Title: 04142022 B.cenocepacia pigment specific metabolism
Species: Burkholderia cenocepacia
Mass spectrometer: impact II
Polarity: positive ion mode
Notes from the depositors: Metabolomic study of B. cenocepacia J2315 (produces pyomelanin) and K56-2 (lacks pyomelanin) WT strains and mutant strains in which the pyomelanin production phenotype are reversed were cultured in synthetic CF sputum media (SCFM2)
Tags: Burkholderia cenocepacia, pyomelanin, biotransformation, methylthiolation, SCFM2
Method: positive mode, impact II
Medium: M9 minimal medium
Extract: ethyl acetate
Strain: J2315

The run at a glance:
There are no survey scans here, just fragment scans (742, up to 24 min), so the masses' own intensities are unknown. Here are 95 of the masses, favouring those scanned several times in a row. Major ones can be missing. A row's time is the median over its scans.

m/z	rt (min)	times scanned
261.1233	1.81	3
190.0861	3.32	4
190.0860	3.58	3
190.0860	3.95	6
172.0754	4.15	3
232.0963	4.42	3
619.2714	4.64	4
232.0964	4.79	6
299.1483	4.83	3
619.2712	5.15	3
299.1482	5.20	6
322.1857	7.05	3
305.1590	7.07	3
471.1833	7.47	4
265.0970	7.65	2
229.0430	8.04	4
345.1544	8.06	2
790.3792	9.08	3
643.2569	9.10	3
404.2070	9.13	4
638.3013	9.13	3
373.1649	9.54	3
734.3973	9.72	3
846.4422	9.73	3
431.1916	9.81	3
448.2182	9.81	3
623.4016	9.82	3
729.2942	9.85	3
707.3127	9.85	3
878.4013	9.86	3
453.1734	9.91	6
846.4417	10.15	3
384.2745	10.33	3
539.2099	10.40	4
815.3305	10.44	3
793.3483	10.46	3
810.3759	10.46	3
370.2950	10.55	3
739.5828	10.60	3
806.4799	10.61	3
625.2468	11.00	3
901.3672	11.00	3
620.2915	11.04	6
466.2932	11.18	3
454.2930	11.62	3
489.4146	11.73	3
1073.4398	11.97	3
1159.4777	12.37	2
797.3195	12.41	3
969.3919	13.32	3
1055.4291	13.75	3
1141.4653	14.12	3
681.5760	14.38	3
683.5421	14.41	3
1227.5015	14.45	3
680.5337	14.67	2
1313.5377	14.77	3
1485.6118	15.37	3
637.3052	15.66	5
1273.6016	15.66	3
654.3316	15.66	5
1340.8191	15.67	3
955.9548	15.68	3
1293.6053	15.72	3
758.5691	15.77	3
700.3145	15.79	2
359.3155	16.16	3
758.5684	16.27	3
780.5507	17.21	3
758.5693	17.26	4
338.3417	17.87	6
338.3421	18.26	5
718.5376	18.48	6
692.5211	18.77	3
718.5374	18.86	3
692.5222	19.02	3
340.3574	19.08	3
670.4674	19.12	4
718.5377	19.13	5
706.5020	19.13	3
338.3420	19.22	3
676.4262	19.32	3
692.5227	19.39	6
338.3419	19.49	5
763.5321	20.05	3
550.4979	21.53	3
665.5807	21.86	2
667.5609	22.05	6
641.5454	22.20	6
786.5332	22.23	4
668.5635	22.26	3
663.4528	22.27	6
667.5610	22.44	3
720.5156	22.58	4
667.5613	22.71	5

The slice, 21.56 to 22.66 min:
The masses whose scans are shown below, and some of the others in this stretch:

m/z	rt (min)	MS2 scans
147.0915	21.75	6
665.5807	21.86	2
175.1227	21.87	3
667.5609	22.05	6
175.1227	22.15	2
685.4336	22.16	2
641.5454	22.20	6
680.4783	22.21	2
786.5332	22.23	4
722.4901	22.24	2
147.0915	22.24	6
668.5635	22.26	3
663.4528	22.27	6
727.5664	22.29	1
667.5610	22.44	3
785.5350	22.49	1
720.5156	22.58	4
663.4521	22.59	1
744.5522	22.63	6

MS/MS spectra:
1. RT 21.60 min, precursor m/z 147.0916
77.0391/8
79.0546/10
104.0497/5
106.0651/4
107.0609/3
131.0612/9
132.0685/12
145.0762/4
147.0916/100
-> The ion is C9H11N2+. (p = 1.00).
Peaks:
  77.0391: C6H5+ (loss of C3H6N2)
  79.0546: C6H7+ (loss of C3H4N2)
  104.0497: C7H6N+ (loss of C2H5N)
  106.0651: C7H8N+ (loss of C2H3N)
  107.0609: C6H7N2+ (loss of C3H4)
  131.0612: C8H7N2+ (loss of CH4)
  132.0685: C8H8N2+•
  147.0916: C9H11N2+ (precursor)

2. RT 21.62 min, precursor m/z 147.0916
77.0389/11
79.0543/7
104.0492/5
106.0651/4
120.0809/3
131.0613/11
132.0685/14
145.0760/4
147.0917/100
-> Ion C9H11N2+, likely [M+H]+ of C9H10N2; structure open. (p = 1.00).
Peaks:
  77.0389: C6H5+ (loss of C3H6N2)
  79.0543: C6H7+ (loss of C3H4N2)
  104.0492: C7H6N+ (loss of C2H5N)
  106.0651: C7H8N+ (loss of C2H3N)
  120.0809: C8H10N+ (loss of HCN)
  131.0613: C8H7N2+ (loss of CH4)
  132.0685: C8H8N2+•
  147.0917: C9H11N2+ (precursor)

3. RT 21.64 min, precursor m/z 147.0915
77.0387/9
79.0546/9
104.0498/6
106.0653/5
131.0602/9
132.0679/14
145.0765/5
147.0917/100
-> The ion is C9H11N2+. (p = 1.00).
Peaks:
  77.0387: C6H5+ (loss of C3H6N2)
  79.0546: C6H7+ (loss of C3H4N2)
  104.0498: C7H6N+ (loss of C2H5N)
  106.0653: C7H8N+ (loss of C2H3N)
  131.0602: C8H7N2+ (loss of CH4)
  132.0679: C8H8N2+•
  147.0917: C9H11N2+ (precursor)

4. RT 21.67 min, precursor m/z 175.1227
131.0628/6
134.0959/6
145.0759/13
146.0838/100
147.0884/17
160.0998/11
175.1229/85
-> Ion C11H15N2+, likely [M+H]+ of C11H14N2; structure open. (p = 0.89).
Peaks:
  134.0959: C9H12N+ (loss of C2H3N)
  145.0759: C9H9N2+ (loss of C2H6)
  146.0838: C9H10N2+•
  160.0998: C10H12N2+•
  175.1229: C11H15N2+ (precursor)
Ranked candidates:
  6-methyl-2-propyl-1H-benzimidazole, CCCc1nc2ccc(C)cc2[nH]1 as [M+H]+ (18%)
  1-ethyl-2,3-dimethylbenzimidazol-3-ium, CCn1c(C)[n+](C)c2ccccc21 as [M]+ (3%)
  not listed (79%)

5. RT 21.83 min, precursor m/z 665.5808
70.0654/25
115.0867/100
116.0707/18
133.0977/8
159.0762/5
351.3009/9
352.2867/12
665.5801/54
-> The ion is C40H77N2O5+. (p = 0.98). Likely class: Carboxylic acids and derivatives.
Peaks:
  70.0654: C4H8N+
  115.0867: C5H11N2O+
  116.0707: C5H10NO2+
  133.0977: C5H13N2O2+
  159.0762: C6H11N2O3+
  351.3009: C21H39N2O2+
  352.2867: C21H38NO3+
  665.5801: C40H77N2O5+ (precursor)

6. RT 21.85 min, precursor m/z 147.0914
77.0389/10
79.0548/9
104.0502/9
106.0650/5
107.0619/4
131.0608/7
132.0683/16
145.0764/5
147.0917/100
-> The ion is C9H11N2+. (p = 1.00).
Peaks:
  77.0389: C6H5+ (loss of C3H6N2)
  79.0548: C6H7+ (loss of C3H4N2)
  104.0502: C7H6N+ (loss of C2H5N)
  106.0650: C7H8N+ (loss of C2H3N)
  131.0608: C8H7N2+ (loss of CH4)
  132.0683: C8H8N2+•
  147.0917: C9H11N2+ (precursor)

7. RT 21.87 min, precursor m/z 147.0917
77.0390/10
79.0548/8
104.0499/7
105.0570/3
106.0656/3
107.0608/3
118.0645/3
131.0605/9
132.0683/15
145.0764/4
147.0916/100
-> Ion C9H11N2+, likely [M+H]+ of C9H10N2; structure open. (p = 0.99).
Peaks:
  77.0390: C6H5+ (loss of C3H6N2)
  79.0548: C6H7+ (loss of C3H4N2)
  104.0499: C7H6N+ (loss of C2H5N)
  105.0570: C7H7N+•
  106.0656: C7H8N+ (loss of C2H3N)
  107.0608: C6H7N2+ (loss of C3H4)
  118.0645: C8H8N+ (loss of CH3N)
  131.0605: C8H7N2+ (loss of CH4)
  132.0683: C8H8N2+•
  147.0916: C9H11N2+ (precursor)

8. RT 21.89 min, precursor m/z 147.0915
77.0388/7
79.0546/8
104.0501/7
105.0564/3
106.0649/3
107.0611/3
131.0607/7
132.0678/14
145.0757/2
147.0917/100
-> Ion C9H11N2+, likely [M+H]+ of C9H10N2; structure open. (p = 1.00).
Peaks:
  77.0388: C6H5+ (loss of C3H6N2)
  79.0546: C6H7+ (loss of C3H4N2)
  104.0501: C7H6N+ (loss of C2H5N)
  106.0649: C7H8N+ (loss of C2H3N)
  107.0611: C6H7N2+ (loss of C3H4)
  131.0607: C8H7N2+ (loss of CH4)
  132.0678: C8H8N2+•
  147.0917: C9H11N2+ (precursor)

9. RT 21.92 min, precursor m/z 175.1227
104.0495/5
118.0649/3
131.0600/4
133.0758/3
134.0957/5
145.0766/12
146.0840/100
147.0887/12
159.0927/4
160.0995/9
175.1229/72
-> Ion C11H15N2+, likely [M+H]+ of C11H14N2; structure open. (p = 0.90).
Peaks:
  104.0495: C7H6N+ (loss of C4H9N)
  131.0600: C8H7N2+ (loss of C3H8)
  145.0766: C9H9N2+ (loss of C2H6)
  146.0840: C9H10N2+•
  175.1229: C11H15N2+ (precursor)
Ranked candidates:
  6-methyl-2-propyl-1H-benzimidazole, CCCc1nc2ccc(C)cc2[nH]1 as [M+H]+ (19%)
  1-ethyl-2,3-dimethylbenzimidazol-3-ium, CCn1c(C)[n+](C)c2ccccc21 as [M]+ (3%)
  not listed (78%)

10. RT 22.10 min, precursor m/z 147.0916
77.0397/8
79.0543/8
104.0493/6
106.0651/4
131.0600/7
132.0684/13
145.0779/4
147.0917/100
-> The ion is C9H11N2+. (p = 1.00).
Peaks:
  77.0397: C6H5+ (loss of C3H6N2)
  79.0543: C6H7+ (loss of C3H4N2)
  104.0493: C7H6N+ (loss of C2H5N)
  106.0651: C7H8N+ (loss of C2H3N)
  131.0600: C8H7N2+ (loss of CH4)
  132.0684: C8H8N2+•
  147.0917: C9H11N2+ (precursor)

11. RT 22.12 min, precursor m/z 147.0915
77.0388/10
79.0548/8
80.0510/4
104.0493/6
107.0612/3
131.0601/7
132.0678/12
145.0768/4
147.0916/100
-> Ion C9H11N2+, likely [M+H]+ of C9H10N2; structure open. (p = 0.99).
Peaks:
  77.0388: C6H5+ (loss of C3H6N2)
  79.0548: C6H7+ (loss of C3H4N2)
  104.0493: C7H6N+ (loss of C2H5N)
  107.0612: C6H7N2+ (loss of C3H4)
  131.0601: C8H7N2+ (loss of CH4)
  132.0678: C8H8N2+•
  147.0916: C9H11N2+ (precursor)

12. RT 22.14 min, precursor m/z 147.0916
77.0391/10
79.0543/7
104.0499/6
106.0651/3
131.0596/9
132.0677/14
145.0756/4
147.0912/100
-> Ion C9H11N2+, likely [M+H]+ of C9H10N2; structure open. (p = 1.00).
Peaks:
  77.0391: C6H5+ (loss of C3H6N2)
  79.0543: C6H7+ (loss of C3H4N2)
  104.0499: C7H6N+ (loss of C2H5N)
  106.0651: C7H8N+ (loss of C2H3N)
  132.0677: C8H8N2+•
  147.0912: C9H11N2+ (precursor)

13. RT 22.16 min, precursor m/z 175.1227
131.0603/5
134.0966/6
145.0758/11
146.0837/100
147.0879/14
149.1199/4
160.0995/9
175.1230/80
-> Ion C11H15N2+, likely [M+H]+ of C11H14N2; structure open. (p = 0.89).
Peaks:
  131.0603: C8H7N2+ (loss of C3H8)
  134.0966: C9H12N+ (loss of C2H3N)
  145.0758: C9H9N2+ (loss of C2H6)
  146.0837: C9H10N2+•
  175.1230: C11H15N2+ (precursor)
Ranked candidates:
  6-methyl-2-propyl-1H-benzimidazole, CCCc1nc2ccc(C)cc2[nH]1 as [M+H]+ (18%)
  1-ethyl-2,3-dimethylbenzimidazol-3-ium, CCn1c(C)[n+](C)c2ccccc21 as [M]+ (3%)
  not listed (79%)

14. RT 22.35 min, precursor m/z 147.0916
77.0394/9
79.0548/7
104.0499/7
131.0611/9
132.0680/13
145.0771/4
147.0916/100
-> Ion C9H11N2+, likely [M+H]+ of C9H10N2; structure open. (p = 1.00).
Peaks:
  77.0394: C6H5+ (loss of C3H6N2)
  79.0548: C6H7+ (loss of C3H4N2)
  104.0499: C7H6N+ (loss of C2H5N)
  131.0611: C8H7N2+ (loss of CH4)
  132.0680: C8H8N2+•
  147.0916: C9H11N2+ (precursor)

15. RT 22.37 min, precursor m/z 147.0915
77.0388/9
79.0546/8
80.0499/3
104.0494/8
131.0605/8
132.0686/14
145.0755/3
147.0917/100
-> Ion C9H11N2+, likely [M+H]+ of C9H10N2; structure open. (p = 0.99).
Peaks:
  77.0388: C6H5+ (loss of C3H6N2)
  79.0546: C6H7+ (loss of C3H4N2)
  80.0499: C5H6N+ (loss of C4H5N)
  104.0494: C7H6N+ (loss of C2H5N)
  131.0605: C8H7N2+ (loss of CH4)
  132.0686: C8H8N2+•
  147.0917: C9H11N2+ (precursor)

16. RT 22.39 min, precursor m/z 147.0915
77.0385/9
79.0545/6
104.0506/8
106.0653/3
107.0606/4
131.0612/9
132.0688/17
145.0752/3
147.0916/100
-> Ion C9H11N2+, likely [M+H]+ of C9H10N2; structure open. (p = 1.00).
Peaks:
  77.0385: C6H5+ (loss of C3H6N2)
  79.0545: C6H7+ (loss of C3H4N2)
  104.0506: C7H6N+ (loss of C2H5N)
  106.0653: C7H8N+ (loss of C2H3N)
  107.0606: C6H7N2+ (loss of C3H4)
  131.0612: C8H7N2+ (loss of CH4)
  132.0688: C8H8N2+•
  147.0916: C9H11N2+ (precursor)

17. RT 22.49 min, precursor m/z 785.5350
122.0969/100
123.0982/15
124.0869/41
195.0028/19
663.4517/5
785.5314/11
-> Small ions: 124.0869 C6H10N3+, 122.0969 C8H12N+. No confident formula. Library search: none.

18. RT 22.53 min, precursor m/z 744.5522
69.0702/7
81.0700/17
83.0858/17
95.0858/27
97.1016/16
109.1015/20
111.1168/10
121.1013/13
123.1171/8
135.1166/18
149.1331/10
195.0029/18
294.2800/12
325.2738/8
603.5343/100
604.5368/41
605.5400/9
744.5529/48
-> PE 36:2, C41H78NO8P, [M+H]+; phosphatidylethanolamine by its class-specific fragments.
Peaks:
  69.0702: C5H9+
  81.0700: C6H9+
  83.0858: C6H11+
  95.0858: C7H11+
  97.1016: C7H13+
  109.1015: C8H13+
  111.1168: C8H15+
  121.1013: C9H13+
  123.1171: C9H15+
  135.1166: C10H15+
  149.1331: C11H17+
  294.2800: C19H36NO+
  325.2738: C20H37O3+
  603.5343: C39H71O4+ (loss of C2H8NO4P)
  744.5529: C41H79NO8P+ (precursor)

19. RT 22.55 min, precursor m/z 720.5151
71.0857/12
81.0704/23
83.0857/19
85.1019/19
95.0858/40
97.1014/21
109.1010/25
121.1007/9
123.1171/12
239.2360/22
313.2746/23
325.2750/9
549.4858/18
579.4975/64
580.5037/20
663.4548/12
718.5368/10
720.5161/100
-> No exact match. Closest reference: PE 32:0 ([M+H]+ 692.5225), shifted by +27.9949 (+CO). (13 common, 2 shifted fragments) Likely C38H74NO9P, observed as [M+H]+. The scaffold is a hypothesis.
Peaks:
  71.0857: C5H11+
  81.0704: C6H9+
  83.0857: C6H11+
  85.1019: C6H13+
  95.0858: C7H11+
  97.1014: C7H13+
  109.1010: C8H13+
  123.1171: C9H15+
  313.2746: C19H37O3+
  579.4975: C36H67O5+ (loss of C2H8NO4P)
  720.5161: C38H75NO9P+ (precursor)

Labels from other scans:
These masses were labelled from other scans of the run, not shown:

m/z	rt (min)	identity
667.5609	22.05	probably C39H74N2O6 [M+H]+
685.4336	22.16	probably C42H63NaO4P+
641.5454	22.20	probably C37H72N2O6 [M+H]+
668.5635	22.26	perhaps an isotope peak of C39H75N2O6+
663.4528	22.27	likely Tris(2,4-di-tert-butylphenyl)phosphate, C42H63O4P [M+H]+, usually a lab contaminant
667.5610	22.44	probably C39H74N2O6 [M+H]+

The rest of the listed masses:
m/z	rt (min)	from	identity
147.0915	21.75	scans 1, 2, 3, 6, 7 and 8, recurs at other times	probably C9H10N2 [M+H]+ (perhaps background, or a peak's tail)
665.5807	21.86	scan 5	C40H77N2O5+
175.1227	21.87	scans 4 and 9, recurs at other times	probably C11H14N2 [M+H]+ (perhaps background, or a peak's tail)
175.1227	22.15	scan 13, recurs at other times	probably C11H14N2 [M+H]+ (perhaps background, or a peak's tail)
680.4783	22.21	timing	probably [M+NH4]+ of the molecule that gives 663.4528 (likely Tris(2,4-di-tert-butylphenyl)phosphate), usually a lab contaminant
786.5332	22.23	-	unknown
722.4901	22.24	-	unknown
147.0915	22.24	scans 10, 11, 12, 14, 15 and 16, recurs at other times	probably C9H10N2 [M+H]+ (perhaps background, or a peak's tail)
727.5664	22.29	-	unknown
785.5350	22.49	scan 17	unknown
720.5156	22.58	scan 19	probably C38H74NO9P [M+H]+
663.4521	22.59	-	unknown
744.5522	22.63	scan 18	PE 36:2, C41H78NO8P [M+H]+

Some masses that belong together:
- At 22.27 min, 2 masses probably come from one molecule, likely Tris(2,4-di-tert-butylphenyl)phosphate (C42H63O4P), usually a lab contaminant: 663.4528 [M+H]+ and 680.4783 [M+NH4]+.